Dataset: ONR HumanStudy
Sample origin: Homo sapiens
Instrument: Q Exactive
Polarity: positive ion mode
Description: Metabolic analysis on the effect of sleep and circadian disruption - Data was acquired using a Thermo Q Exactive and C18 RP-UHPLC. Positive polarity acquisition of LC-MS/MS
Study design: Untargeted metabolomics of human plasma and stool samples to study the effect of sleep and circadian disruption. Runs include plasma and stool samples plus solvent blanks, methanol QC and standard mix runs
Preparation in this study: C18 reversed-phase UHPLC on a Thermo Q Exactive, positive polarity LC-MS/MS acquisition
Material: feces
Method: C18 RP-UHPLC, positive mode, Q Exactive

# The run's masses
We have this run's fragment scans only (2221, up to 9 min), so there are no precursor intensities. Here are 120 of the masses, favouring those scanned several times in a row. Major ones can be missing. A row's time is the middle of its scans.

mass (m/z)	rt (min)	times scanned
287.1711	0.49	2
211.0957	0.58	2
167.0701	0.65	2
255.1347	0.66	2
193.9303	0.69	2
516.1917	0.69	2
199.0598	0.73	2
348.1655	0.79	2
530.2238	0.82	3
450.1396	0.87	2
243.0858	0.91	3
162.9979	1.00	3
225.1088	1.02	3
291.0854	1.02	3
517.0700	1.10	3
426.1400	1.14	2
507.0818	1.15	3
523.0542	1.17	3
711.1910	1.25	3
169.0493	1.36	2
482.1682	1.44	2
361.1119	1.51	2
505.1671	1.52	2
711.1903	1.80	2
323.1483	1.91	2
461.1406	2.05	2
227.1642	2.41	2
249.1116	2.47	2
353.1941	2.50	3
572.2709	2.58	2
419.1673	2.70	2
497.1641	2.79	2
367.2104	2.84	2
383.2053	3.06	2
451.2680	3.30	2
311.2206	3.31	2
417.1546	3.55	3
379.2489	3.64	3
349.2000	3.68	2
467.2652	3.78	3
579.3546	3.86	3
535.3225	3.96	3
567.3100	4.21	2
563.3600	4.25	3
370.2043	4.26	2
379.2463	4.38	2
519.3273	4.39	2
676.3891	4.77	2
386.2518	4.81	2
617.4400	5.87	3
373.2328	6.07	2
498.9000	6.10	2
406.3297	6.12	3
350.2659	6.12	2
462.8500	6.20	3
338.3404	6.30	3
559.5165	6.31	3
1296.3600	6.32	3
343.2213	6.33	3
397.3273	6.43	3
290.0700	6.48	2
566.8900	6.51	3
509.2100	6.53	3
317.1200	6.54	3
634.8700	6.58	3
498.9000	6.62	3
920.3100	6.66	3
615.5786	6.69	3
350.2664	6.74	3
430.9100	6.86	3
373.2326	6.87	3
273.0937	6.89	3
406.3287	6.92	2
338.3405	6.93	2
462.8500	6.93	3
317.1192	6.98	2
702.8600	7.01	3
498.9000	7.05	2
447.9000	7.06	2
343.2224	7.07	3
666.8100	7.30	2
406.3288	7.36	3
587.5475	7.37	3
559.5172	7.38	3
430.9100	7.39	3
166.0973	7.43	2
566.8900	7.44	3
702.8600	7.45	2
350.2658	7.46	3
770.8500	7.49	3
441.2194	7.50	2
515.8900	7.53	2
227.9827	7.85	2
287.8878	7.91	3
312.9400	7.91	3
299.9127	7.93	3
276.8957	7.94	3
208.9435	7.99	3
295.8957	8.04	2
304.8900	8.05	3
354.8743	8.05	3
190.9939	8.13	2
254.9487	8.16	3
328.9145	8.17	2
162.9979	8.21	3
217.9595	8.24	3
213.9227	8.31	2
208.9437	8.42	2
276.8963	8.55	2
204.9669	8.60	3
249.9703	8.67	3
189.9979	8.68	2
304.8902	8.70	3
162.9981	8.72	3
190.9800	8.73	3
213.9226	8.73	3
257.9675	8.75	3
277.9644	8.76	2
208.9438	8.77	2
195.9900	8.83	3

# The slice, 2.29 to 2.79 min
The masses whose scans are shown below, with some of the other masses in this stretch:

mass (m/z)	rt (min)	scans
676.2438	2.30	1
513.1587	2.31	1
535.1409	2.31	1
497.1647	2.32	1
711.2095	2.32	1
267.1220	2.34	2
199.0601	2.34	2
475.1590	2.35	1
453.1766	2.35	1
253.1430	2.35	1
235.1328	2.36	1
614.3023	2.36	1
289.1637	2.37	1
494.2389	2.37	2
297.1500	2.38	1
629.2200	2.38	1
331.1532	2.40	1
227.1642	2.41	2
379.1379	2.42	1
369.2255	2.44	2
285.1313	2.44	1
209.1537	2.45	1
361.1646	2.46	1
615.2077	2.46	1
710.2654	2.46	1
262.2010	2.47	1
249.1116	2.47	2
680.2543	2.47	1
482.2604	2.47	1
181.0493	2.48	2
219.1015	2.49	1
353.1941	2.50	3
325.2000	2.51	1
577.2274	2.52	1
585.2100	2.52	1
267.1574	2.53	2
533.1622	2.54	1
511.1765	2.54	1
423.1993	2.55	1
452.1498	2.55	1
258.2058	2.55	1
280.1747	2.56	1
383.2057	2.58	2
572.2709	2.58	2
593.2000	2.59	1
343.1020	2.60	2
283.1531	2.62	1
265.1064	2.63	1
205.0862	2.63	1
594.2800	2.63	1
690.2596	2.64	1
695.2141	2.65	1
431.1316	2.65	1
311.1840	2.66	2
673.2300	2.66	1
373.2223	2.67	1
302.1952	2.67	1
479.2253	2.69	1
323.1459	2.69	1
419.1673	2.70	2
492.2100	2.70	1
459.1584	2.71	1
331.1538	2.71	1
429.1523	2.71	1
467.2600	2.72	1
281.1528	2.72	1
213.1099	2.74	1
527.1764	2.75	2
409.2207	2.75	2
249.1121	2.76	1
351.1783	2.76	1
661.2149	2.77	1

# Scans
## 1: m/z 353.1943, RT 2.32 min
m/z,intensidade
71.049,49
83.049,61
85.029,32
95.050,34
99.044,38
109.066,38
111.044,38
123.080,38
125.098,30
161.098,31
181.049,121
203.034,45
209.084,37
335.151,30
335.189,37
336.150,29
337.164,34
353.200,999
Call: Fragments with one fitting formula: 125.098 C8H13O+, 109.066 C7H9O+, 95.050 C6H7O+, 85.029 C4H5O2+. No confident formula. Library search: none.

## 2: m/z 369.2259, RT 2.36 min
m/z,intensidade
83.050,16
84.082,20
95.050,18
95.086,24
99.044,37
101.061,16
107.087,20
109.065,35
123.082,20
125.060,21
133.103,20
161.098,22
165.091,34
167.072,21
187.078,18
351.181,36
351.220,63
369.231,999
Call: Fragments with one fitting formula: 123.082 C8H11O+, 107.087 C8H11+, 95.086 C7H11+, 84.082 C5H10N+. Commonly read as 84.082 (lysine or pipecolate immonium), though other structures fit. No confident formula. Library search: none.

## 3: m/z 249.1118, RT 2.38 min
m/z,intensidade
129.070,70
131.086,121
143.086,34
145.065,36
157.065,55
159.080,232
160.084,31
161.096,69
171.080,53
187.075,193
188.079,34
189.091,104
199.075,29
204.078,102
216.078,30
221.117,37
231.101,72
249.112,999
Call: The ion is C14H17O4+. Confidence 1.00.
Fragment ions: 249.112 = C14H17O4+ (precursor); 231.101 = C14H15O3+ (loss of H2O); 221.117 = C13H17O3+ (loss of CO); 199.075 = C13H11O2+; 189.091 = C12H13O2+ (loss of C2H4O2); 187.075 = C12H11O2+ (loss of C2H6O2); 171.080 = C12H11O+ (loss of C2H6O3); 161.096 = C11H13O+ (loss of C3H4O3); 159.080 = C11H11O+ (loss of C3H6O3); 157.065 = C11H9O+ (loss of C3H8O3); 145.065 = C10H9O+; 143.086 = C11H11+; 131.086 = C10H11+; 129.070 = C10H9+

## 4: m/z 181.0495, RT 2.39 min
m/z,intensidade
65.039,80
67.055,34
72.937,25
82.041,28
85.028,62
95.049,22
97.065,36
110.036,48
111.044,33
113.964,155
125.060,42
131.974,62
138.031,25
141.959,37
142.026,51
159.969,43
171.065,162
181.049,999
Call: The ion is C9H9O4+. May be an in-source fragment. Confidence 0.99.
Fragment ions: 181.049 = C9H9O4+ (precursor); 125.060 = C7H9O2+ (loss of C2O2); 111.044 = C6H7O2+ (loss of C3H2O2); 97.065 = C6H9O+ (loss of C3O3); 95.049 = C6H7O+ (loss of C3H2O3); 85.028 = C4H5O2+ (loss of C5H4O2); 67.055 = C5H7+; 65.039 = C5H5+

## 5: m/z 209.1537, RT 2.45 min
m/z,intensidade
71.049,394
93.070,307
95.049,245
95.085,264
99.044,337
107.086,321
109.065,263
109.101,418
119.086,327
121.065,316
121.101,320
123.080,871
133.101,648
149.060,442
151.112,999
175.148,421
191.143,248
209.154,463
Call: C13H21O2+; most likely C13H20O2 as [M+H]+. No structure assigned. Confidence 0.77.
Possible structures for C13H20O2 [M+H]+ (probability): CC(=O)C=CC12OC1(C)CCCC2(C)C: 22%; 3,5,5-trimethyl-4-(3-oxobutyl)cyclohex-2-en-1-one, CC(=O)CCC1C(C)=CC(=O)CC1(C)C: 9%; something else: 69%
Fragment ions: 209.154 = C13H21O2+ (precursor); 191.143 = C13H19O+ (loss of H2O); 151.112 = C10H15O+ (loss of C3H6O); 133.101 = C10H13+ (loss of C3H8O2); 123.080 = C8H11O+ (loss of C5H10O); 121.101 = C9H13+ (loss of C4H8O2); 121.065 = C8H9O+ (loss of C5H12O); 119.086 = C9H11+ (loss of C4H10O2); 109.101 = C8H13+; 109.065 = C7H9O+; 107.086 = C8H11+; 99.044 = C5H7O2+; 95.085 = C7H11+; 95.049 = C6H7O+; 93.070 = C7H9+; 71.049 = C4H7O+

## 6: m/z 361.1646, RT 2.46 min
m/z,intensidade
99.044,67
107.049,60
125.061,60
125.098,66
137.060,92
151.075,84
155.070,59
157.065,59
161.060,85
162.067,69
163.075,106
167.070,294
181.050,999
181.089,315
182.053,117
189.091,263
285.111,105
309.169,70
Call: C20H25O6+; most likely C20H24O6 as [M+H]+. No structure assigned. Confidence 0.92.
Fragment ions: 285.111 = C17H17O4+ (loss of C3H8O2); 189.091 = C12H13O2+; 181.050 = C9H9O4+; 167.070 = C9H11O3+; 163.075 = C10H11O2+; 161.060 = C10H9O2+; 157.065 = C11H9O+; 155.070 = C8H11O3+; 151.075 = C9H11O2+; 137.060 = C8H9O2+; 107.049 = C7H7O+; 99.044 = C5H7O2+

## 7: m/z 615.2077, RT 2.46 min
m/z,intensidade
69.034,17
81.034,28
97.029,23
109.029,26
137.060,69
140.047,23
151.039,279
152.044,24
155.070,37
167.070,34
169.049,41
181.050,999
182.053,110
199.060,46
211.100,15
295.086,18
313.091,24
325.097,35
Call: The ion is C31H35O13+. Confidence 0.95. Likely class: Tannins.
Fragment ions: 199.060 = C9H11O5+; 181.050 = C9H9O4+; 169.049 = C8H9O4+; 151.039 = C8H7O3+; 137.060 = C8H9O2+

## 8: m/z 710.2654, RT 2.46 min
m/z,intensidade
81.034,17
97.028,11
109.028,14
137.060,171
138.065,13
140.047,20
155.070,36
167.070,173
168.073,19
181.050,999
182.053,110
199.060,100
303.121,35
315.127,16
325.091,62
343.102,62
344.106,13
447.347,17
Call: C33H44NO16+; most likely C33H40O16 as [M+NH4]+. No structure assigned. Confidence 0.99. Likely class: Tannins.
Fragment ions: 343.102 = C15H19O9+; 325.091 = C15H17O8+; 199.060 = C9H11O5+; 181.050 = C9H9O4+; 167.070 = C9H11O3+; 137.060 = C8H9O2+

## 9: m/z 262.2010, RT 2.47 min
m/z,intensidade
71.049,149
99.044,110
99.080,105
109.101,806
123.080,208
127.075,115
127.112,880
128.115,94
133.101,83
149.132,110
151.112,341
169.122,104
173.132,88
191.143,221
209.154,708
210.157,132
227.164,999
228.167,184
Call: C13H28NO4+; most likely C13H24O4 as [M+NH4]+. No structure assigned. Confidence 0.99.
Possible structures for C13H24O4 [M+NH4]+ (probability): CC(=O)CCC(O)C1(C)CCC(C(C)(C)O)O1: 11%; something else: 89%
Fragment ions: 227.164 = C13H23O3+ (loss of H2O + NH3); 209.154 = C13H21O2+ (loss of 2 H2O + NH3); 191.143 = C13H19O+; 173.132 = C13H17+; 169.122 = C10H17O2+; 151.112 = C10H15O+; 149.132 = C11H17+; 133.101 = C10H13+; 127.112 = C8H15O+; 127.075 = C7H11O2+; 123.080 = C8H11O+; 109.101 = C8H13+; 99.080 = C6H11O+; 99.044 = C5H7O2+; 71.049 = C4H7O+

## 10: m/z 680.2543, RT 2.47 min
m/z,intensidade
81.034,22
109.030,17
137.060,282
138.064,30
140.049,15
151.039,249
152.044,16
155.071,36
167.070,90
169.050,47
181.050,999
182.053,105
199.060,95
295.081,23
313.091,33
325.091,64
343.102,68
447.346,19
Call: C32H42NO15+; most likely C32H38O15 as [M+NH4]+. No structure assigned. Confidence 0.98.
Fragment ions: 343.102 = C15H19O9+; 325.091 = C15H17O8+; 199.060 = C9H11O5+; 181.050 = C9H9O4+; 169.050 = C8H9O4+; 167.070 = C9H11O3+; 151.039 = C8H7O3+; 137.060 = C8H9O2+

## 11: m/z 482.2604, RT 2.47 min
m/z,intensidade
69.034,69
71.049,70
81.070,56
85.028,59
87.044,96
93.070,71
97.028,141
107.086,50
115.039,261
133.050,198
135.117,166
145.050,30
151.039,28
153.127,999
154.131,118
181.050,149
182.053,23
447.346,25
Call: C21H40NO11+; most likely C21H36O11 as [M+NH4]+. No structure assigned. Confidence 0.99.
Possible structures for C21H36O11 [M+NH4]+ (probability): C=CC1(C)CCC(C(C)(C)OC2OC(COC3OCC(O)(CO)C3O)C(O)C(O)C2O)O1: 13%; CC1(C)C2CCC(O)(COC3OC(COC4OCC(O)(CO)C4O)C(O)C(O)C3O)C1C2: 4%; CC1(C)OC2(C)CCC1CC2OC1OC(COC2OCC(O)(CO)C2O)C(O)C(O)C1O: 4%; Linalool oxide D 3-[apiosyl-(1->6)-glucoside], C=CC1(C)CCC(OC2OC(COC3OCC(O)(CO)C3O)C(O)C(O)C2O)C(C)(C)O1: 4%; something else: 75%
Fragment ions: 181.050 = C9H9O4+; 153.127 = C10H17O+; 135.117 = C10H15+; 133.050 = C5H9O4+; 115.039 = C5H7O3+; 107.086 = C8H11+; 97.028 = C5H5O2+; 93.070 = C7H9+; 87.044 = C4H7O2+; 85.028 = C4H5O2+; 81.070 = C6H9+; 71.049 = C4H7O+; 69.034 = C4H5O+

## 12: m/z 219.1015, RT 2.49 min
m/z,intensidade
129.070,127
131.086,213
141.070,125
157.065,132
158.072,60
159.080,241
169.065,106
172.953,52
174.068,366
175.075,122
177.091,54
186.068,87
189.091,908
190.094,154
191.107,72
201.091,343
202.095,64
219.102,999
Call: The ion is C13H15O3+. Confidence 1.00.
Fragment ions: 219.102 = C13H15O3+ (precursor); 201.091 = C13H13O2+ (loss of H2O); 191.107 = C12H15O2+ (loss of CO); 189.091 = C12H13O2+ (loss of CH2O); 177.091 = C11H13O2+ (loss of C2H2O); 175.075 = C11H11O2+ (loss of C2H4O); 169.065 = C12H9O+; 159.080 = C11H11O+ (loss of C2H4O2); 157.065 = C11H9O+ (loss of C2H6O2); 141.070 = C11H9+ (loss of C2H6O3); 131.086 = C10H11+ (loss of C3H4O3); 129.070 = C10H9+ (loss of C3H6O3)

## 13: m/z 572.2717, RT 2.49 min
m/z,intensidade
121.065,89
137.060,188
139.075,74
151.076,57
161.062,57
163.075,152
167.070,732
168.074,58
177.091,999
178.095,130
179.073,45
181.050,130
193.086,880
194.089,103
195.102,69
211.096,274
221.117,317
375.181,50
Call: C27H42NO12+; most likely C27H38O12 as [M+NH4]+. No structure assigned. Confidence 0.97.
Fragment ions: 375.181 = C21H27O6+; 221.117 = C13H17O3+; 211.096 = C11H15O4+; 195.102 = C11H15O3+; 193.086 = C11H13O3+; 181.050 = C9H9O4+; 177.091 = C11H13O2+; 167.070 = C9H11O3+; 163.075 = C10H11O2+; 151.076 = C9H11O2+; 139.075 = C8H11O2+; 137.060 = C8H9O2+; 121.065 = C8H9O+

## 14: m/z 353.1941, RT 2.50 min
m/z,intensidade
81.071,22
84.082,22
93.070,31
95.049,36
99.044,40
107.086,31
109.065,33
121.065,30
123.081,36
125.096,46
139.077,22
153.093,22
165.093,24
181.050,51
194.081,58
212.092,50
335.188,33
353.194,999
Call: Fragments with one fitting formula: 107.086 C8H11+, 93.070 C7H9+, 84.082 C5H10N+, 81.071 C6H9+. Commonly read as 84.082 (lysine or pipecolate immonium), though other structures fit. No confident formula. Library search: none.

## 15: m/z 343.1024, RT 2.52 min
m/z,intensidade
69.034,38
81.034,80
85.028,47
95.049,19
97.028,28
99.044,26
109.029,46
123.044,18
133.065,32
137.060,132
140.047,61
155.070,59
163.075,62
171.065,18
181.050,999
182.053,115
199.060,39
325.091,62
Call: [M+H-H2O]+ of C15H20O10; a weak lead is COc1cc(C(=O)OCC2OC(O)C(O)C(O)C2O)cc(OC)c1O or something close to it. Confidence 0.52. Likely class: Tannins.
Possible structures for C15H20O10 [M+H-H2O]+ (probability): COc1cc(C(=O)OCC2OC(O)C(O)C(O)C2O)cc(OC)c1O: 35%; Benzoic acid + 1O, 2MeO, O-Hex, COc1cc(C(=O)OC2OC(CO)C(O)C(O)C2O)cc(OC)c1O: 5%; something else: 60%
Fragment ions: 325.091 = C15H17O8+ (loss of H2O); 181.050 = C9H9O4+; 163.075 = C10H11O2+; 155.070 = C8H11O3+; 137.060 = C8H9O2+; 109.029 = C6H5O2+; 85.028 = C4H5O2+; 81.034 = C5H5O+

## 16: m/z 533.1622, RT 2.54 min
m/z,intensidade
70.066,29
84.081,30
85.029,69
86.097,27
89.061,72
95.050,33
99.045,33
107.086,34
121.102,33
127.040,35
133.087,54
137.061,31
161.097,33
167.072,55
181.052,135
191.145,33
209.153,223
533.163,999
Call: Fragments with one fitting formula: 121.102 C9H13+, 107.086 C8H11+, 89.061 C4H9O2+, 86.097 C5H12N+, 85.029 C4H5O2+, 84.081 C5H10N+, 70.066 C4H8N+. Commonly read as 89.061 (polyethylene glycol unit), though other structures fit. No confident formula. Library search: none.

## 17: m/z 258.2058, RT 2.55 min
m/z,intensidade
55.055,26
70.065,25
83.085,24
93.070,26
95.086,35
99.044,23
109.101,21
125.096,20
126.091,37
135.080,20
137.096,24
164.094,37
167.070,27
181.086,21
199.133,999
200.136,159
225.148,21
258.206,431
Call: The ion is C14H28NO3+. Confidence 0.95.
Possible structures for C14H28NO3 [M]+ (probability): CC(=O)CCCCCCC(=O)OCC[N+](C)(C)C (in silico): 12%; C[N+](C)(C)CCOC(=O)CCCCCCCC=O (in silico): 5%; something else: 83%
Fragment ions: 258.206 = C14H28NO3+ (precursor); 199.133 = C11H19O3+ (loss of C3H9N)

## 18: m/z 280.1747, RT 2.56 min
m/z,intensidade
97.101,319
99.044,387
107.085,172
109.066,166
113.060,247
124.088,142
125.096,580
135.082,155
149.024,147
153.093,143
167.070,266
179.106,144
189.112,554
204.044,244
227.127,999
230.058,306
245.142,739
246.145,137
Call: C12H26NO6+; most likely C12H22O6 as [M+NH4]+. No structure assigned. This scan alone may not settle the call. Confidence 0.92.
Fragment ions: 227.127 = C12H19O4+ (loss of 2 H2O + NH3); 189.112 = C9H17O4+ (loss of C3H9NO2); 179.106 = C11H15O2+; 167.070 = C9H11O3+; 125.096 = C8H13O+; 113.060 = C6H9O2+; 109.066 = C7H9O+; 107.085 = C8H11+; 99.044 = C5H7O2+; 97.101 = C7H13+

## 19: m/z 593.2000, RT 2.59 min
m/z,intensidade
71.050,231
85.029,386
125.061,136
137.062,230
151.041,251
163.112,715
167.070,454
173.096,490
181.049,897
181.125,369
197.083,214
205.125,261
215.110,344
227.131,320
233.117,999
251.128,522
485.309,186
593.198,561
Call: Appears at about the same time as scan 13, and the two masses fit one molecule, C27H38O12, as [M+NH4]+ there and [M+K]+ here. From this scan alone: Fragments with one fitting formula: 125.061 C7H9O2+, 85.029 C4H5O2+. No confident formula. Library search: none.

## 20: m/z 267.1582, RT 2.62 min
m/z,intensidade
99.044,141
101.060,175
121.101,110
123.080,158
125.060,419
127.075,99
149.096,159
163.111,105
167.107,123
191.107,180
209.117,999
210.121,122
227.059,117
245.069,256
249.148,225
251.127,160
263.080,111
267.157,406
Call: Comes out with scan 9, and together they fit one molecule, C13H24O4, as [M+NH4]+ there and [M+Na]+ here. Without that clue: C15H23O4+; most likely C15H22O4 as [M+H]+. No structure assigned. Confidence 0.80.
Fragment ions: 267.157 = C15H23O4+ (precursor); 251.127 = C14H19O4+ (loss of CH4); 249.148 = C15H21O3+ (loss of H2O); 209.117 = C12H17O3+ (loss of C3H6O); 191.107 = C12H15O2+ (loss of C3H8O2); 167.107 = C10H15O2+; 163.111 = C11H15O+; 149.096 = C10H13O+; 127.075 = C7H11O2+; 125.060 = C7H9O2+; 123.080 = C8H11O+; 121.101 = C9H13+; 101.060 = C5H9O2+; 99.044 = C5H7O2+

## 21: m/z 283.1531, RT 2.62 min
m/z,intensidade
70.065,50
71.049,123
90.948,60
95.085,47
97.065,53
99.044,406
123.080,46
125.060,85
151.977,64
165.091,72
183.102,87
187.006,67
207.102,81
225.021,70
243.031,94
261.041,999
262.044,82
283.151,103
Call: The ion is C15H23O5+. This scan alone may not settle the call. Much of the strong signal is not assigned to this ion.

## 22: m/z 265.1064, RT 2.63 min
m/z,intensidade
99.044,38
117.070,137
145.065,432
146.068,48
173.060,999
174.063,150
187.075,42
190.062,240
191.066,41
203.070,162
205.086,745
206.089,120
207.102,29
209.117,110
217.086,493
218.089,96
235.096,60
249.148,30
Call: The ion is C14H17O5+. Confidence 1.00.
Possible structures for C14H16O5 [M+H]+ (probability): COC(=O)C=CC=Cc1cc(OC)c(O)c(OC)c1: 14%; something else: 86%
Fragment ions: 235.096 = C13H15O4+ (loss of CH2O); 217.086 = C13H13O3+ (loss of CH4O2); 209.117 = C12H17O3+ (loss of C2O2); 205.086 = C12H13O3+ (loss of C2H4O2); 203.070 = C12H11O3+ (loss of C2H6O2); 187.075 = C12H11O2+ (loss of C2H6O3); 173.060 = C11H9O2+ (loss of C3H8O3); 145.065 = C10H9O+; 117.070 = C9H9+

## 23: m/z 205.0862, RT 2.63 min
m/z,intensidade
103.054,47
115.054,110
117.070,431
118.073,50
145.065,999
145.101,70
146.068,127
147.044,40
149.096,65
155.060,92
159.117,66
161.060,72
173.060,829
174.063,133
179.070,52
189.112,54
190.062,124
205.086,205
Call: The ion is C12H13O3+. Confidence 1.00.
Fragment ions: 205.086 = C12H13O3+ (precursor); 179.070 = C10H11O3+ (loss of C2H2); 173.060 = C11H9O2+ (loss of CH4O); 161.060 = C10H9O2+ (loss of C2H4O); 149.096 = C10H13O+ (loss of C2O2); 147.044 = C9H7O2+ (loss of C3H6O); 145.065 = C10H9O+ (loss of C2H4O2); 117.070 = C9H9+ (loss of C3H4O3); 115.054 = C9H7+ (loss of C3H6O3); 103.054 = C8H7+

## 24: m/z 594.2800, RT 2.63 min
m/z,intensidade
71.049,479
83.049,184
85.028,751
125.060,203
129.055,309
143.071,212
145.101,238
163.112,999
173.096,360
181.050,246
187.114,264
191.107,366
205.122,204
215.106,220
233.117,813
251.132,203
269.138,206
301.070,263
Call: The ion is C26H44NO14+. Confidence 1.00.
Fragment ions: 301.070 = C16H13O6+; 269.138 = C14H21O5+; 233.117 = C14H17O3+; 215.106 = C14H15O2+; 205.122 = C13H17O2+; 191.107 = C12H15O2+; 181.050 = C9H9O4+; 173.096 = C12H13O+; 163.112 = C11H15O+; 145.101 = C11H13+; 143.071 = C7H11O3+; 129.055 = C6H9O3+; 125.060 = C7H9O2+; 85.028 = C4H5O2+; 83.049 = C5H7O+; 71.049 = C4H7O+

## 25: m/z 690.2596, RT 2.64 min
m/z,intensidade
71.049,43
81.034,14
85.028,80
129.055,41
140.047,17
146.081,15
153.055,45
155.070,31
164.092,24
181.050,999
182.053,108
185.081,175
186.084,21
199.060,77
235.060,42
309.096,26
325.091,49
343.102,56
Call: C30H44NO17+; most likely C30H40O17 as [M+NH4]+. No structure assigned. Confidence 0.99. Likely class: Tannins.
Possible structures for C30H40O17 [M+NH4]+ (probability): COc1cc(OC)c(OC2OC(COC(=O)c3cc(OC)c(OC4OC(C)C(O)C(O)C4O)c(OC)c3)C(O)C(O)C2O)c(OC)c1 (in silico): 7%; COc1cc(OC2OC(COC(=O)c3cc(OC)c(OC4OC(C)C(O)C(O)C4O)c(OC)c3)C(O)C(O)C2O)cc(OC)c1OC (in silico): 6%; something else: 87%
Fragment ions: 343.102 = C15H19O9+; 325.091 = C15H17O8+; 235.060 = C12H11O5+; 199.060 = C9H11O5+; 185.081 = C9H13O4+; 181.050 = C9H9O4+; 153.055 = C8H9O3+; 129.055 = C6H9O3+; 85.028 = C4H5O2+; 71.049 = C4H7O+

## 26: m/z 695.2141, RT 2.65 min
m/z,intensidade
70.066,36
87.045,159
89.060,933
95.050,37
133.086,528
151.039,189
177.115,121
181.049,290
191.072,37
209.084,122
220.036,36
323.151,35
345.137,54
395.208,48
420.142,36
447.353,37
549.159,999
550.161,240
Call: Elutes with scan 25, and together they fit one molecule, C30H40O17, as [M+NH4]+ there and [M+Na]+ here. The ion is then C30H40NaO17+.
Fragment ions: 549.159 = C24H30NaO13+; 395.208 = C21H31O7+; 345.137 = C12H25O11+; 181.049 = C9H9O4+; 151.039 = C8H7O3+; 133.086 = C6H13O3+; 89.060 = C4H9O2+; 87.045 = C4H7O2+

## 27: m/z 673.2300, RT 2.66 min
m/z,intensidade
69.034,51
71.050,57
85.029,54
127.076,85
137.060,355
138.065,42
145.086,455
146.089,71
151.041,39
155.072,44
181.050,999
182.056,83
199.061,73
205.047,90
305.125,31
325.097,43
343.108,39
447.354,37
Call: Best ion formula, uncertain: C30H41O17+. Another ion of the same compound would help confirm this. Confidence 0.52.
Fragment ions: 199.061 = C9H11O5+; 181.050 = C9H9O4+; 145.086 = C7H13O3+; 137.060 = C8H9O2+; 127.076 = C7H11O2+; 85.029 = C4H5O2+; 71.050 = C4H7O+; 69.034 = C4H5O+

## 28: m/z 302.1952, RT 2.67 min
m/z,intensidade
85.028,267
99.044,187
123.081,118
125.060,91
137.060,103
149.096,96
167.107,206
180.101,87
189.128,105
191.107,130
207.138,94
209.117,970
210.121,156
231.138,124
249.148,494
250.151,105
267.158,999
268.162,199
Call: C15H28NO5+; most likely C15H24O5 as [M+NH4]+. No structure assigned. Confidence 0.98.
Fragment ions: 267.158 = C15H23O4+ (loss of H2O + NH3); 249.148 = C15H21O3+ (loss of 2 H2O + NH3); 231.138 = C15H19O2+; 209.117 = C12H17O3+; 207.138 = C13H19O2+; 191.107 = C12H15O2+; 189.128 = C13H17O+; 167.107 = C10H15O2+; 149.096 = C10H13O+; 137.060 = C8H9O2+; 125.060 = C7H9O2+; 123.081 = C8H11O+; 99.044 = C5H7O2+; 85.028 = C4H5O2+

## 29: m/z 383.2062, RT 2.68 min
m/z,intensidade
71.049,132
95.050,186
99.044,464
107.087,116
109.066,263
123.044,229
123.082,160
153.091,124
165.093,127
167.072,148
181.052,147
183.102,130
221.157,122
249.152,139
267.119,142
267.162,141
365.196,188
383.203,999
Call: Best ion formula, uncertain: C20H31O7+. This scan alone may not settle the call. Confidence 0.72.
Fragment ions: 383.203 = C20H31O7+ (precursor); 365.196 = C20H29O6+ (loss of H2O); 183.102 = C10H15O3+; 153.091 = C9H13O2+; 123.044 = C7H7O2+; 109.066 = C7H9O+; 107.087 = C8H11+; 99.044 = C5H7O2+; 95.050 = C6H7O+; 71.049 = C4H7O+

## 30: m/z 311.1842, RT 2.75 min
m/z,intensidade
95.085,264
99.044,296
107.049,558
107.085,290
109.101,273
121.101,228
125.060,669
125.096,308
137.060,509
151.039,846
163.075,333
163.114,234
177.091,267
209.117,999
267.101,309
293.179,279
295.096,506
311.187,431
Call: Best ion formula, uncertain: C17H27O5+. Another ion of the same compound would help confirm this. Confidence 0.84.
Fragment ions: 311.187 = C17H27O5+ (precursor); 209.117 = C12H17O3+; 177.091 = C11H13O2+; 163.075 = C10H11O2+; 151.039 = C8H7O3+; 137.060 = C8H9O2+; 125.096 = C8H13O+; 125.060 = C7H9O2+; 121.101 = C9H13+; 109.101 = C8H13+; 107.085 = C8H11+; 107.049 = C7H7O+; 99.044 = C5H7O2+; 95.085 = C7H11+

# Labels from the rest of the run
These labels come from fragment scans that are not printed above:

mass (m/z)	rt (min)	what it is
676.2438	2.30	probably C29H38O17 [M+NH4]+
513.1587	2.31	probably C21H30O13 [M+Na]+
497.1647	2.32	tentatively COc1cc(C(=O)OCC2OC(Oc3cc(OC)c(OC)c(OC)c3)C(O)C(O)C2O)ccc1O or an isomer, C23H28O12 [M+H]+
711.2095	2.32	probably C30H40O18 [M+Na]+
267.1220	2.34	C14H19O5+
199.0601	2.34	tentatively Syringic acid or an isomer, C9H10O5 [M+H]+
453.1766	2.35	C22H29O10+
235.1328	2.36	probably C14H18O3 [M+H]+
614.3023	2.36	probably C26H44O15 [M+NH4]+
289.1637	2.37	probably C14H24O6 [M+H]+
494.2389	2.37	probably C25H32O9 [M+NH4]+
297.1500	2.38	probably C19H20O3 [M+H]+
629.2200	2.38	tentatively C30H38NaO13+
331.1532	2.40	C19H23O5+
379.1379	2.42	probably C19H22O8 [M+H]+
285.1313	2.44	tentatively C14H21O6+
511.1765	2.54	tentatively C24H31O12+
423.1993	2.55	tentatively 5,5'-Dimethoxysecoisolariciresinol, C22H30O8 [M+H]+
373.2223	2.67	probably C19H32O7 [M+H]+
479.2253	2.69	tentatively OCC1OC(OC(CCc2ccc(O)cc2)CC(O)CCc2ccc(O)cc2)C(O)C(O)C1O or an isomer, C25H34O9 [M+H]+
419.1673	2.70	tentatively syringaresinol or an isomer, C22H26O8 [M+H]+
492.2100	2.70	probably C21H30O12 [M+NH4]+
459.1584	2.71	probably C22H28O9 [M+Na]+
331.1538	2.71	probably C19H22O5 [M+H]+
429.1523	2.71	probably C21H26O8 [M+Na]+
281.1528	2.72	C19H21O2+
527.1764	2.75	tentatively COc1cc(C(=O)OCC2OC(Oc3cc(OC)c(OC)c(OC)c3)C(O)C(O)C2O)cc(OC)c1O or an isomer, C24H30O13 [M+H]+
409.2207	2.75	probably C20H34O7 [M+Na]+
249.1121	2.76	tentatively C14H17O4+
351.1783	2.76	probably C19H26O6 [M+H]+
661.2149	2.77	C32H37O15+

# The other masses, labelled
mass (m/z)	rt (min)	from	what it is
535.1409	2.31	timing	probably [M+2Na-H]+ of the molecule that gives 513.1587 (C21H30O13)
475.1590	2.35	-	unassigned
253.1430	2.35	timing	probably [M+H-2H2O]+ of the molecule that gives 289.1637 (C14H24O6)
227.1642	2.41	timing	probably [M+H-H2O]+ of the molecule that gives 262.2010 (C13H24O4)
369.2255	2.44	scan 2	unassigned
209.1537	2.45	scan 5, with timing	probably [M+H-2H2O]+ of the molecule that gives 262.2010 (C13H24O4)
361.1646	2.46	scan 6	probably C20H24O6 [M+H]+
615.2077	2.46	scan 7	C31H35O13+
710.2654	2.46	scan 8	probably C33H40O16 [M+NH4]+
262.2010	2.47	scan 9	probably C13H24O4 [M+NH4]+
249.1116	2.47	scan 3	C14H17O4+
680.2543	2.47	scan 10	probably C32H38O15 [M+NH4]+
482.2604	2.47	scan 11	probably C21H36O11 [M+NH4]+
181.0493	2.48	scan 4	C9H9O4+
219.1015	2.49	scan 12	C13H15O3+
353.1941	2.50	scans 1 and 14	unassigned
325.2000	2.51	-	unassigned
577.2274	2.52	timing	probably [M+Na]+ of the molecule that gives 572.2709 (C27H38O12)
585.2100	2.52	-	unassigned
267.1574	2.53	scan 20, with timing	probably C15H22O4 [M+H]+, though it may just be [M+Na]+ of the molecule that gives 262.2010 (C13H24O4)
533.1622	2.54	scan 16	unassigned
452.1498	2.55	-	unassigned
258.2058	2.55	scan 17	C14H28NO3+
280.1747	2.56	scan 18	probably C12H22O6 [M+NH4]+
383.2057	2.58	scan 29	tentatively C20H31O7+
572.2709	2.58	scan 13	probably C27H38O12 [M+NH4]+
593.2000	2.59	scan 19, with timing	probably [M+K]+ of the molecule that gives 572.2709 (C27H38O12)
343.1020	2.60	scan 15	tentatively COc1cc(C(=O)OCC2OC(O)C(O)C(O)C2O)cc(OC)c1O or an isomer, C15H20O10 [M+H-H2O]+
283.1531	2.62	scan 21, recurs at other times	probably C15H23O5+ (the spectrum may be mixed) (perhaps background, or a peak's tail)
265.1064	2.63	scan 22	C14H17O5+
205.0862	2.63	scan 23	C12H13O3+
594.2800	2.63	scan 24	C26H44NO14+
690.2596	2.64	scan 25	probably C30H40O17 [M+NH4]+
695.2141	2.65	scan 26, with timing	probably [M+Na]+ of the molecule that gives 690.2596 (C30H40O17)
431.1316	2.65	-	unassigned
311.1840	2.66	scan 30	tentatively C17H27O5+
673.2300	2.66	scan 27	tentatively C30H41O17+
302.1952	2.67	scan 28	probably C15H24O5 [M+NH4]+
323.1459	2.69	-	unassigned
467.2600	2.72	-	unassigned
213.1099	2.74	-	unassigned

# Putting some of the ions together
- At 2.31 min, 2 masses probably come from one molecule, C21H30O13: 513.1587 [M+Na]+ and 535.1409 [M+2Na-H]+.
- At 2.37 min, 2 masses probably come from one molecule, C14H24O6: 289.1637 [M+H]+ and 253.1430 [M+H-2H2O]+.
- At 2.47 min, 3 masses probably come from one molecule, C13H24O4: 262.2010 [M+NH4]+, 227.1642 [M+H-H2O]+ and 209.1537 [M+H-2H2O]+.
- At 2.58 min, 3 masses probably come from one molecule, C27H38O12: 572.2709 [M+NH4]+, 577.2274 [M+Na]+ and 593.2000 [M+K]+.
- At 2.64 min, 2 masses probably come from one molecule, C30H40O17: 690.2596 [M+NH4]+ and 695.2141 [M+Na]+.